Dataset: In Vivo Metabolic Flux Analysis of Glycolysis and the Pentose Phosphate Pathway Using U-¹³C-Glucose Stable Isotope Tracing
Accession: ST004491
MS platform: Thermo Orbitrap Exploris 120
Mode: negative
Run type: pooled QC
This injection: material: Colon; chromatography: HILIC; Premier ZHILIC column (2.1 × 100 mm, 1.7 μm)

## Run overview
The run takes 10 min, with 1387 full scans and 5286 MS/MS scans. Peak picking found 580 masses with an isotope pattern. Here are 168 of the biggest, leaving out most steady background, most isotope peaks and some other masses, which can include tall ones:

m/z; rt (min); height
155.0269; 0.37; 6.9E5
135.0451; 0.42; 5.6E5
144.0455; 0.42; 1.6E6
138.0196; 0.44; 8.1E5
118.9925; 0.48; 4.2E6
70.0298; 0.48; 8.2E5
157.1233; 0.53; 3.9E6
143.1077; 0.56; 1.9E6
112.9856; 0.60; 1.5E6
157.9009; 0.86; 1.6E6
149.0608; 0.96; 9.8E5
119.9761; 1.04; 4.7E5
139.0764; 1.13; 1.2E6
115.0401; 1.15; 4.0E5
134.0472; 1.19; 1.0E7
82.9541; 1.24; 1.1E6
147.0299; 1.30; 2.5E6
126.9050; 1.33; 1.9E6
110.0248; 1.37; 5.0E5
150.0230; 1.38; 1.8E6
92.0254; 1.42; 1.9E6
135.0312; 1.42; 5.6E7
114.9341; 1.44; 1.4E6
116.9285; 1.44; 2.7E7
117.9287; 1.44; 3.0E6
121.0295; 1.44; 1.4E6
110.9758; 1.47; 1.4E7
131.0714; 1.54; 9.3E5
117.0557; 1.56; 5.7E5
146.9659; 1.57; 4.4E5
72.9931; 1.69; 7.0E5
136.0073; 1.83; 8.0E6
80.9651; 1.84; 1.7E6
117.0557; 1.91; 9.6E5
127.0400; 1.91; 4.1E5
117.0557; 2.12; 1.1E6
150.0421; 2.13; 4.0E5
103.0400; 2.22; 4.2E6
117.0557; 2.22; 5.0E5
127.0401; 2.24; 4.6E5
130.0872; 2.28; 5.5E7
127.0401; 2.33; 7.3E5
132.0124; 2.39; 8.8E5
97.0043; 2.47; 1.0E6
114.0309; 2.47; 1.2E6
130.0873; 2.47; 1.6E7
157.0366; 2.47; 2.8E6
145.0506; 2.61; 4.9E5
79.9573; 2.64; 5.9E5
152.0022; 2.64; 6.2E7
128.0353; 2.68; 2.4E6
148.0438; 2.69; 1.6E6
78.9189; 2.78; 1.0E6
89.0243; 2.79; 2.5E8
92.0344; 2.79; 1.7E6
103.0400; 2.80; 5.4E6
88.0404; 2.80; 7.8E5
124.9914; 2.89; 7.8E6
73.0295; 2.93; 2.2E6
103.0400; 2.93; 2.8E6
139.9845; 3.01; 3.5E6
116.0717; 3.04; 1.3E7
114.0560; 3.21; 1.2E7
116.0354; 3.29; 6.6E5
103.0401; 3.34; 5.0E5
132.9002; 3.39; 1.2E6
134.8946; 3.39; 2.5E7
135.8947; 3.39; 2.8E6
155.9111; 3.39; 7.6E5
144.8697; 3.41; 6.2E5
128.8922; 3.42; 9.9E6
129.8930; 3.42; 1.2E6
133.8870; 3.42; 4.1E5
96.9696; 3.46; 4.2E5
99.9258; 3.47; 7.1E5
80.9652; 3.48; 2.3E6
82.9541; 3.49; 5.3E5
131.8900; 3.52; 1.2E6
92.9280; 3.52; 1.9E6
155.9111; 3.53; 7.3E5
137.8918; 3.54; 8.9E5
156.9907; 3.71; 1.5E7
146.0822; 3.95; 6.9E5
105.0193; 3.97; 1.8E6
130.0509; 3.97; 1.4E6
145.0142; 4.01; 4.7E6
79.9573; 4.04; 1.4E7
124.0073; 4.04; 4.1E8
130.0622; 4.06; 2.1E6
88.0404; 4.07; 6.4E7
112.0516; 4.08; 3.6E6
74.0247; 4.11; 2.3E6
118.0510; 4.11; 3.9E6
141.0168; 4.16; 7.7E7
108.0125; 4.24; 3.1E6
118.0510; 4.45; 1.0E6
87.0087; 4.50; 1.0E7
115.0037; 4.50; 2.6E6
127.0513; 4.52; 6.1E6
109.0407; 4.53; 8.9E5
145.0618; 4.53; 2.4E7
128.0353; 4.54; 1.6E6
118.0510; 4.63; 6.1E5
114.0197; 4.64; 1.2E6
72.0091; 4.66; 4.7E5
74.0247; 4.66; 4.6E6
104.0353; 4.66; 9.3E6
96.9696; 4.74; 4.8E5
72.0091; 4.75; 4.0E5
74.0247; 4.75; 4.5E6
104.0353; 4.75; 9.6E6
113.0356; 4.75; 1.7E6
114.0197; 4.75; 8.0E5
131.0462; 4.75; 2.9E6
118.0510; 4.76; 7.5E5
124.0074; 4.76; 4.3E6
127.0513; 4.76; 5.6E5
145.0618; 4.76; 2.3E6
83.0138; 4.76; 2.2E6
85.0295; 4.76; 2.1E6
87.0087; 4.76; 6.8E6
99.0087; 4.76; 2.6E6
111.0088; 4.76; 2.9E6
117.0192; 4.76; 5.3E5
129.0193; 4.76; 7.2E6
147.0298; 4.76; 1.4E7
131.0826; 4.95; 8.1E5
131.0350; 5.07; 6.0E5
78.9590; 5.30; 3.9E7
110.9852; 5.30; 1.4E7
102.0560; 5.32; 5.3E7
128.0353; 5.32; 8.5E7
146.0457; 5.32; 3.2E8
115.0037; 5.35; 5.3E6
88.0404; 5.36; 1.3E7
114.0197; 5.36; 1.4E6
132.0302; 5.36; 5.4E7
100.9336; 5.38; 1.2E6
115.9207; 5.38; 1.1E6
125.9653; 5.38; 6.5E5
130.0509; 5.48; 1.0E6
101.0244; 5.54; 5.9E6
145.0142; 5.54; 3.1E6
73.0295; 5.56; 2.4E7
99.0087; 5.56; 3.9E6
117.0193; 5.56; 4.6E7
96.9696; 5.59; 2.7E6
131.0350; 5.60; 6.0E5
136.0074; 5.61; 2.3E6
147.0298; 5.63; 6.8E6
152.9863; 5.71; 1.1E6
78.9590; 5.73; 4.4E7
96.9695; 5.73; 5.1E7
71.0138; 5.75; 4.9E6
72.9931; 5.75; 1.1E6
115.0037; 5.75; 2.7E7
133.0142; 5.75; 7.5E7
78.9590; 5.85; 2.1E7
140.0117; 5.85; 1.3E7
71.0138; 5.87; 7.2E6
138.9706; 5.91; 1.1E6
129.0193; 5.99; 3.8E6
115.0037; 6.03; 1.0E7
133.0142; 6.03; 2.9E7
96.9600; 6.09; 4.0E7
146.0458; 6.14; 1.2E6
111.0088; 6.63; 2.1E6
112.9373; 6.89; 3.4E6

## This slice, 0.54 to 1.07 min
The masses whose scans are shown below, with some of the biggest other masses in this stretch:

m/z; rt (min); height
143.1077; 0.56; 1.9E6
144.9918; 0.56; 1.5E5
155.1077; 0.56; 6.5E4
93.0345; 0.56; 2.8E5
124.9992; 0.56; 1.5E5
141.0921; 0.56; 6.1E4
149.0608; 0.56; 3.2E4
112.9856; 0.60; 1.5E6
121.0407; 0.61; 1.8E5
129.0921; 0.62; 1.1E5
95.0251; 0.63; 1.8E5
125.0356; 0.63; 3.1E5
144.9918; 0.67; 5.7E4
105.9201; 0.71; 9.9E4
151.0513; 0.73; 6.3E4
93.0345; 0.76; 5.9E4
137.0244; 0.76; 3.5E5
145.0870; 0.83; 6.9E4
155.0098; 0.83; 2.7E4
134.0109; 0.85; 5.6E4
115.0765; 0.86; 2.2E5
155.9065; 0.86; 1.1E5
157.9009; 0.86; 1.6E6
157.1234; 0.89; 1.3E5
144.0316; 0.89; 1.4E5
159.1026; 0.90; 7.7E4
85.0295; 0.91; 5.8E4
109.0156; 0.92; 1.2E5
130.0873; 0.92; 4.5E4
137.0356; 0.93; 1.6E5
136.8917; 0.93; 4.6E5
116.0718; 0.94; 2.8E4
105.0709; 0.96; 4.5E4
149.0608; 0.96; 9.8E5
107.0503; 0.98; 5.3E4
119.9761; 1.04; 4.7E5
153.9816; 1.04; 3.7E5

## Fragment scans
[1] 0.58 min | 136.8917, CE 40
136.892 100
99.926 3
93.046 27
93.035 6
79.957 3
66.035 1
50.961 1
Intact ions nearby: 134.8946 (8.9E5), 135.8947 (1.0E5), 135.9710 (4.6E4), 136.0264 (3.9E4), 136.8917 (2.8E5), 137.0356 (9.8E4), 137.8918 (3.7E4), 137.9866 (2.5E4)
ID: No confident formula. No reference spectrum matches.

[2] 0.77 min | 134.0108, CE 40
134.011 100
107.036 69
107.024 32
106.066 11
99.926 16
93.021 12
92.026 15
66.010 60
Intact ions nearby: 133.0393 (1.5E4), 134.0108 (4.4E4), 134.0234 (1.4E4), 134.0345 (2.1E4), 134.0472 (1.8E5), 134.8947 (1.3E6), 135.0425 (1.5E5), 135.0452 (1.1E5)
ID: No confident formula. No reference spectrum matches. The spectrum may be mixed.

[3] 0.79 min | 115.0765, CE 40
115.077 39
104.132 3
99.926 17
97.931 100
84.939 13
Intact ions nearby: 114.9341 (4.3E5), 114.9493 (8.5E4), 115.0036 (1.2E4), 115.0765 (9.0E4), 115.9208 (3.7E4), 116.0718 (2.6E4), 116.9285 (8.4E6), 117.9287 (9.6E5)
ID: The ion is C6H11O2-. A better scan would help confirm this. The spectrum may be mixed.

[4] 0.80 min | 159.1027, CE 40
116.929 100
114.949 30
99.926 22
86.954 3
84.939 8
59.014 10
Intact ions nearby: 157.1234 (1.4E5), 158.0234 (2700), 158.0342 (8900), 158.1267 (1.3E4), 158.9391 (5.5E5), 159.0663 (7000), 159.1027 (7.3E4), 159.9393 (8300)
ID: C8H15O3-; most likely C8H16O3 as [M-H]-. No structure assigned. Some main peaks are unassigned, so the spectrum may be mixed. The spectrum may be mixed.

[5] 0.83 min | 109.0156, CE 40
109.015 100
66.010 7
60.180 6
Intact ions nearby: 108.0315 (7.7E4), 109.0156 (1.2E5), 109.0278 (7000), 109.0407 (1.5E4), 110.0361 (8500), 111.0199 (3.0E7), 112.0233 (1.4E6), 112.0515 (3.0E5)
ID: C3HN4O-; most likely C3H2N4O as [M-H]-. No structure assigned. A better scan would help confirm this. (p = 0.77)

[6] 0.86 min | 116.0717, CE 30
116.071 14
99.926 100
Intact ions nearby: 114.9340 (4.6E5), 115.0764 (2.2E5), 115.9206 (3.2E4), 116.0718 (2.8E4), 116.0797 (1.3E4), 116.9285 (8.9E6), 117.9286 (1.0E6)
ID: Best ion formula, uncertain: C5H10NO2-. Some main peaks are unassigned, so the spectrum may be mixed. The spectrum may be mixed.

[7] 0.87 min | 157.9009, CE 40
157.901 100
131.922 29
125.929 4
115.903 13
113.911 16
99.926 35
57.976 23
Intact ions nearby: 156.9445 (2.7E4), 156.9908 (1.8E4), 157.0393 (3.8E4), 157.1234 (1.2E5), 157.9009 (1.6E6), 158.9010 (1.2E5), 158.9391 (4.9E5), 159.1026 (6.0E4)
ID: Reads as inorganic or metal-containing ion. (p = 0.80)

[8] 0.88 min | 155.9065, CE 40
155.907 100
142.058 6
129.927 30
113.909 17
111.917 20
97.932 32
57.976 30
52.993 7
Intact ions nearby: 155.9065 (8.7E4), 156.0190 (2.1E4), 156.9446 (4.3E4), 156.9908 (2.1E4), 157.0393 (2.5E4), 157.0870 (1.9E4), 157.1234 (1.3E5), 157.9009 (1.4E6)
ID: Reads as inorganic or metal-containing ion. (p = 0.80)

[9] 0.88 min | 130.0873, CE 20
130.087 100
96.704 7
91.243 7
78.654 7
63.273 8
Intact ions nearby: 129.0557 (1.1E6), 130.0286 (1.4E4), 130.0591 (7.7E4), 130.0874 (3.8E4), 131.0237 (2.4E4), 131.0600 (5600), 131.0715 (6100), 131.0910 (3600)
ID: Best ion formula, uncertain: C6H12NO2-. May be an in-source fragment. The spectrum may be mixed.

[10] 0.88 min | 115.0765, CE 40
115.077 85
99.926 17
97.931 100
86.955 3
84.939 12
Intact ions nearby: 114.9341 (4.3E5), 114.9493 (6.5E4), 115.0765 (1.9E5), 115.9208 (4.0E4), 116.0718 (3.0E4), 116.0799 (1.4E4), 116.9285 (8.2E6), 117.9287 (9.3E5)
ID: Best ion formula, uncertain: C6H11O2-. The spectrum may be mixed.

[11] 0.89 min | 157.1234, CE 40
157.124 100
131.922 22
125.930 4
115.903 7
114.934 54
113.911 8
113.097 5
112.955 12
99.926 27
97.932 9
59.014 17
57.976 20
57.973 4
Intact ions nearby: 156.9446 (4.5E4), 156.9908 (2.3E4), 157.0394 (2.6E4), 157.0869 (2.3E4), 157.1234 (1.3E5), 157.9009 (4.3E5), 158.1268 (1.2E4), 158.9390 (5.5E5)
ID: C9H17O2-; most likely C9H18O2 as [M-H]-. No structure assigned.

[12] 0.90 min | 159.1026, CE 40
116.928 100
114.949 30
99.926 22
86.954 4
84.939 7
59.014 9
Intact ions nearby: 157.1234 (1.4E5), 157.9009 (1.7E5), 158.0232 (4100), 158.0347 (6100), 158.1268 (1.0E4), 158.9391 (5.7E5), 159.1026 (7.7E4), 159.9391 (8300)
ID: C8H15O3-; most likely C8H16O3 as [M-H]-. No structure assigned. Some main peaks are unassigned, so the spectrum may be mixed. The spectrum may be mixed.

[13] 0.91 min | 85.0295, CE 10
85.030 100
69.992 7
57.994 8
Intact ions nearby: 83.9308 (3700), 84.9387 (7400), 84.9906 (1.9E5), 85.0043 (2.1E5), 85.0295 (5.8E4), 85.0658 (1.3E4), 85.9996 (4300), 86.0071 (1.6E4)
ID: The ion is C4H5O2-. A better scan would help confirm this. The spectrum may be mixed.

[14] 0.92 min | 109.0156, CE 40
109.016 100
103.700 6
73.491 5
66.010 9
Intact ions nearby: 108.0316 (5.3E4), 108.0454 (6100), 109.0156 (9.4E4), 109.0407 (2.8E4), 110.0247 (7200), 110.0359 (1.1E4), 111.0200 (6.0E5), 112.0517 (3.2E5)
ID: Best ion formula, uncertain: C3HN4O-. A better scan would help confirm this.

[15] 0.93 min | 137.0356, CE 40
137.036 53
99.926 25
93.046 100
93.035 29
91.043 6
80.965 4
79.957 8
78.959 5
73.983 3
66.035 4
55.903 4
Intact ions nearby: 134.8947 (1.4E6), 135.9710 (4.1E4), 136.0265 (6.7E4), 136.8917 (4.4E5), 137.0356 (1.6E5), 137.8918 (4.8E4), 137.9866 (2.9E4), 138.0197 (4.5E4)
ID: C6H5N2O2-; most likely C6H6N2O2 as [M-H]-. No structure assigned. (p = 0.94).
Assigned peaks:
  66.035 C4H4N-
  93.046 C5H5N2-
  137.036 C6H5N2O2- (precursor)
Structure candidates for C6H6N2O2 [M-H]-, most likely first:
  Urocanic acid, O=C(O)C=Cc1cnc[nH]1 0.18
  2-aminonicotinic acid, Nc1ncccc1C(=O)O 0.08
  6-aminonicotinic acid, Nc1ccc(C(=O)O)cn1 0.03
  other 0.71

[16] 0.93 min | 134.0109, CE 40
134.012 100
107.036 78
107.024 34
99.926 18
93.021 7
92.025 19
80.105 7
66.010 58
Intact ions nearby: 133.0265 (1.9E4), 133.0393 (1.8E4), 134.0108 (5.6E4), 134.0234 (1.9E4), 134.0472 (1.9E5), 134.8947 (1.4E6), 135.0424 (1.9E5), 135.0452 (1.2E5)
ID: No confident formula. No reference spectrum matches. The spectrum may be mixed.

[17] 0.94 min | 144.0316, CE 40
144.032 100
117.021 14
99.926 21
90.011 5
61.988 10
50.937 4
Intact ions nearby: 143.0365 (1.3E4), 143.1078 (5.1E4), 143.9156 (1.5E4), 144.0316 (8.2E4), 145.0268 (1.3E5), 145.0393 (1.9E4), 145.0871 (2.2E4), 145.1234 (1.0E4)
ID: Best ion formula, uncertain: C6H2N5-.

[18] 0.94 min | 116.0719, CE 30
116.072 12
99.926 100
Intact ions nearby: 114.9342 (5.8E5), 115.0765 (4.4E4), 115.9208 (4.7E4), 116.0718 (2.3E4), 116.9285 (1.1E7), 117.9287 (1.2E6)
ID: The ion is C5H10NO2-. A better scan would help confirm this. Some main peaks are unassigned, so the spectrum may be mixed. The spectrum may be mixed.

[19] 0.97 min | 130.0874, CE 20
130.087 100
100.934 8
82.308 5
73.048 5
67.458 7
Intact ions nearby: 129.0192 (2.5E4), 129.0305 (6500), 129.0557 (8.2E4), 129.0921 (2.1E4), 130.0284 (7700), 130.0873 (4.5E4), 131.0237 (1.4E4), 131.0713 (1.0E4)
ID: Best ion formula, uncertain: C6H12NO2-. A better scan would help confirm this.

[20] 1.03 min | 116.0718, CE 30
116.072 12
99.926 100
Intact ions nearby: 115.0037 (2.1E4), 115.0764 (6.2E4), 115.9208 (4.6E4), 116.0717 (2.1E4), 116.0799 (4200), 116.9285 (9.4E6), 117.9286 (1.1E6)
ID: The ion is C5H10NO2-. A better scan would help confirm this. Some main peaks are unassigned, so the spectrum may be mixed. The spectrum may be mixed.

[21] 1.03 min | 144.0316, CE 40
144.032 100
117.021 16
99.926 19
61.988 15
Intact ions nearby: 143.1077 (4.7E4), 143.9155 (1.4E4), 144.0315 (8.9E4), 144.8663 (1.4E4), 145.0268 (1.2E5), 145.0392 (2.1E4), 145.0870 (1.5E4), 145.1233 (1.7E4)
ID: Best ion formula, uncertain: C6H2N5-.

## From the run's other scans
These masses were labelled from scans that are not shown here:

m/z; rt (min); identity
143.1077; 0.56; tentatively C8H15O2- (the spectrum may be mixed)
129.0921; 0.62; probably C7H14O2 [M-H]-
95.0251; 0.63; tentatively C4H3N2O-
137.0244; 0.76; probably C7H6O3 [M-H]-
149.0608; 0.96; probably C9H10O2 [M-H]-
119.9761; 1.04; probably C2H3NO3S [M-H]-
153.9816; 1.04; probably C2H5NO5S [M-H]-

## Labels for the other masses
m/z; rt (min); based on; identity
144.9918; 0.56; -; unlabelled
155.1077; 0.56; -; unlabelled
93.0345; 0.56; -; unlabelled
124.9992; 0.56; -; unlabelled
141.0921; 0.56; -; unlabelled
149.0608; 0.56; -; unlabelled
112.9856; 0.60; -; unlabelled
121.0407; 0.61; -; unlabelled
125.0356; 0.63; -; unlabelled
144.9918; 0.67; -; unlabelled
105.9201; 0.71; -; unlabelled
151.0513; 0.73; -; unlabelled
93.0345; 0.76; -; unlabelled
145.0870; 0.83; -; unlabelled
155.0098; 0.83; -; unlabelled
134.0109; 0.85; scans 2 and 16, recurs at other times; unlabelled (perhaps background, or a peak's tail)
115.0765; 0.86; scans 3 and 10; probably C6H11O2- (the spectrum may be mixed)
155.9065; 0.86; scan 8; probably an inorganic or metal-containing ion
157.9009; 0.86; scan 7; probably an inorganic or metal-containing ion
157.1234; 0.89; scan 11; probably C9H18O2 [M-H]-
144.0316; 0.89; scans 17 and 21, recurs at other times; tentatively C6H2N5- (perhaps background, or a peak's tail)
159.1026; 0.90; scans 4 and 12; probably C8H16O3 [M-H]- (the spectrum may be mixed)
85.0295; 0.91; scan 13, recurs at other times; probably C4H5O2- (the spectrum may be mixed) (perhaps background, or a peak's tail)
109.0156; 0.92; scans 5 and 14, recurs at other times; probably C3H2N4O [M-H]- (perhaps background, or a peak's tail)
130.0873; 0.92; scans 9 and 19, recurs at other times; tentatively C6H12NO2- (the spectrum may be mixed) (perhaps background, or a peak's tail)
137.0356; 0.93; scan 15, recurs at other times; probably C6H6N2O2 [M-H]- (perhaps background, or a peak's tail)
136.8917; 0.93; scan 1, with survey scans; probably an isotope peak of 134.8946
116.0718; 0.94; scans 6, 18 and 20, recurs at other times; tentatively C5H10NO2- (the spectrum may be mixed) (perhaps background, or a peak's tail)
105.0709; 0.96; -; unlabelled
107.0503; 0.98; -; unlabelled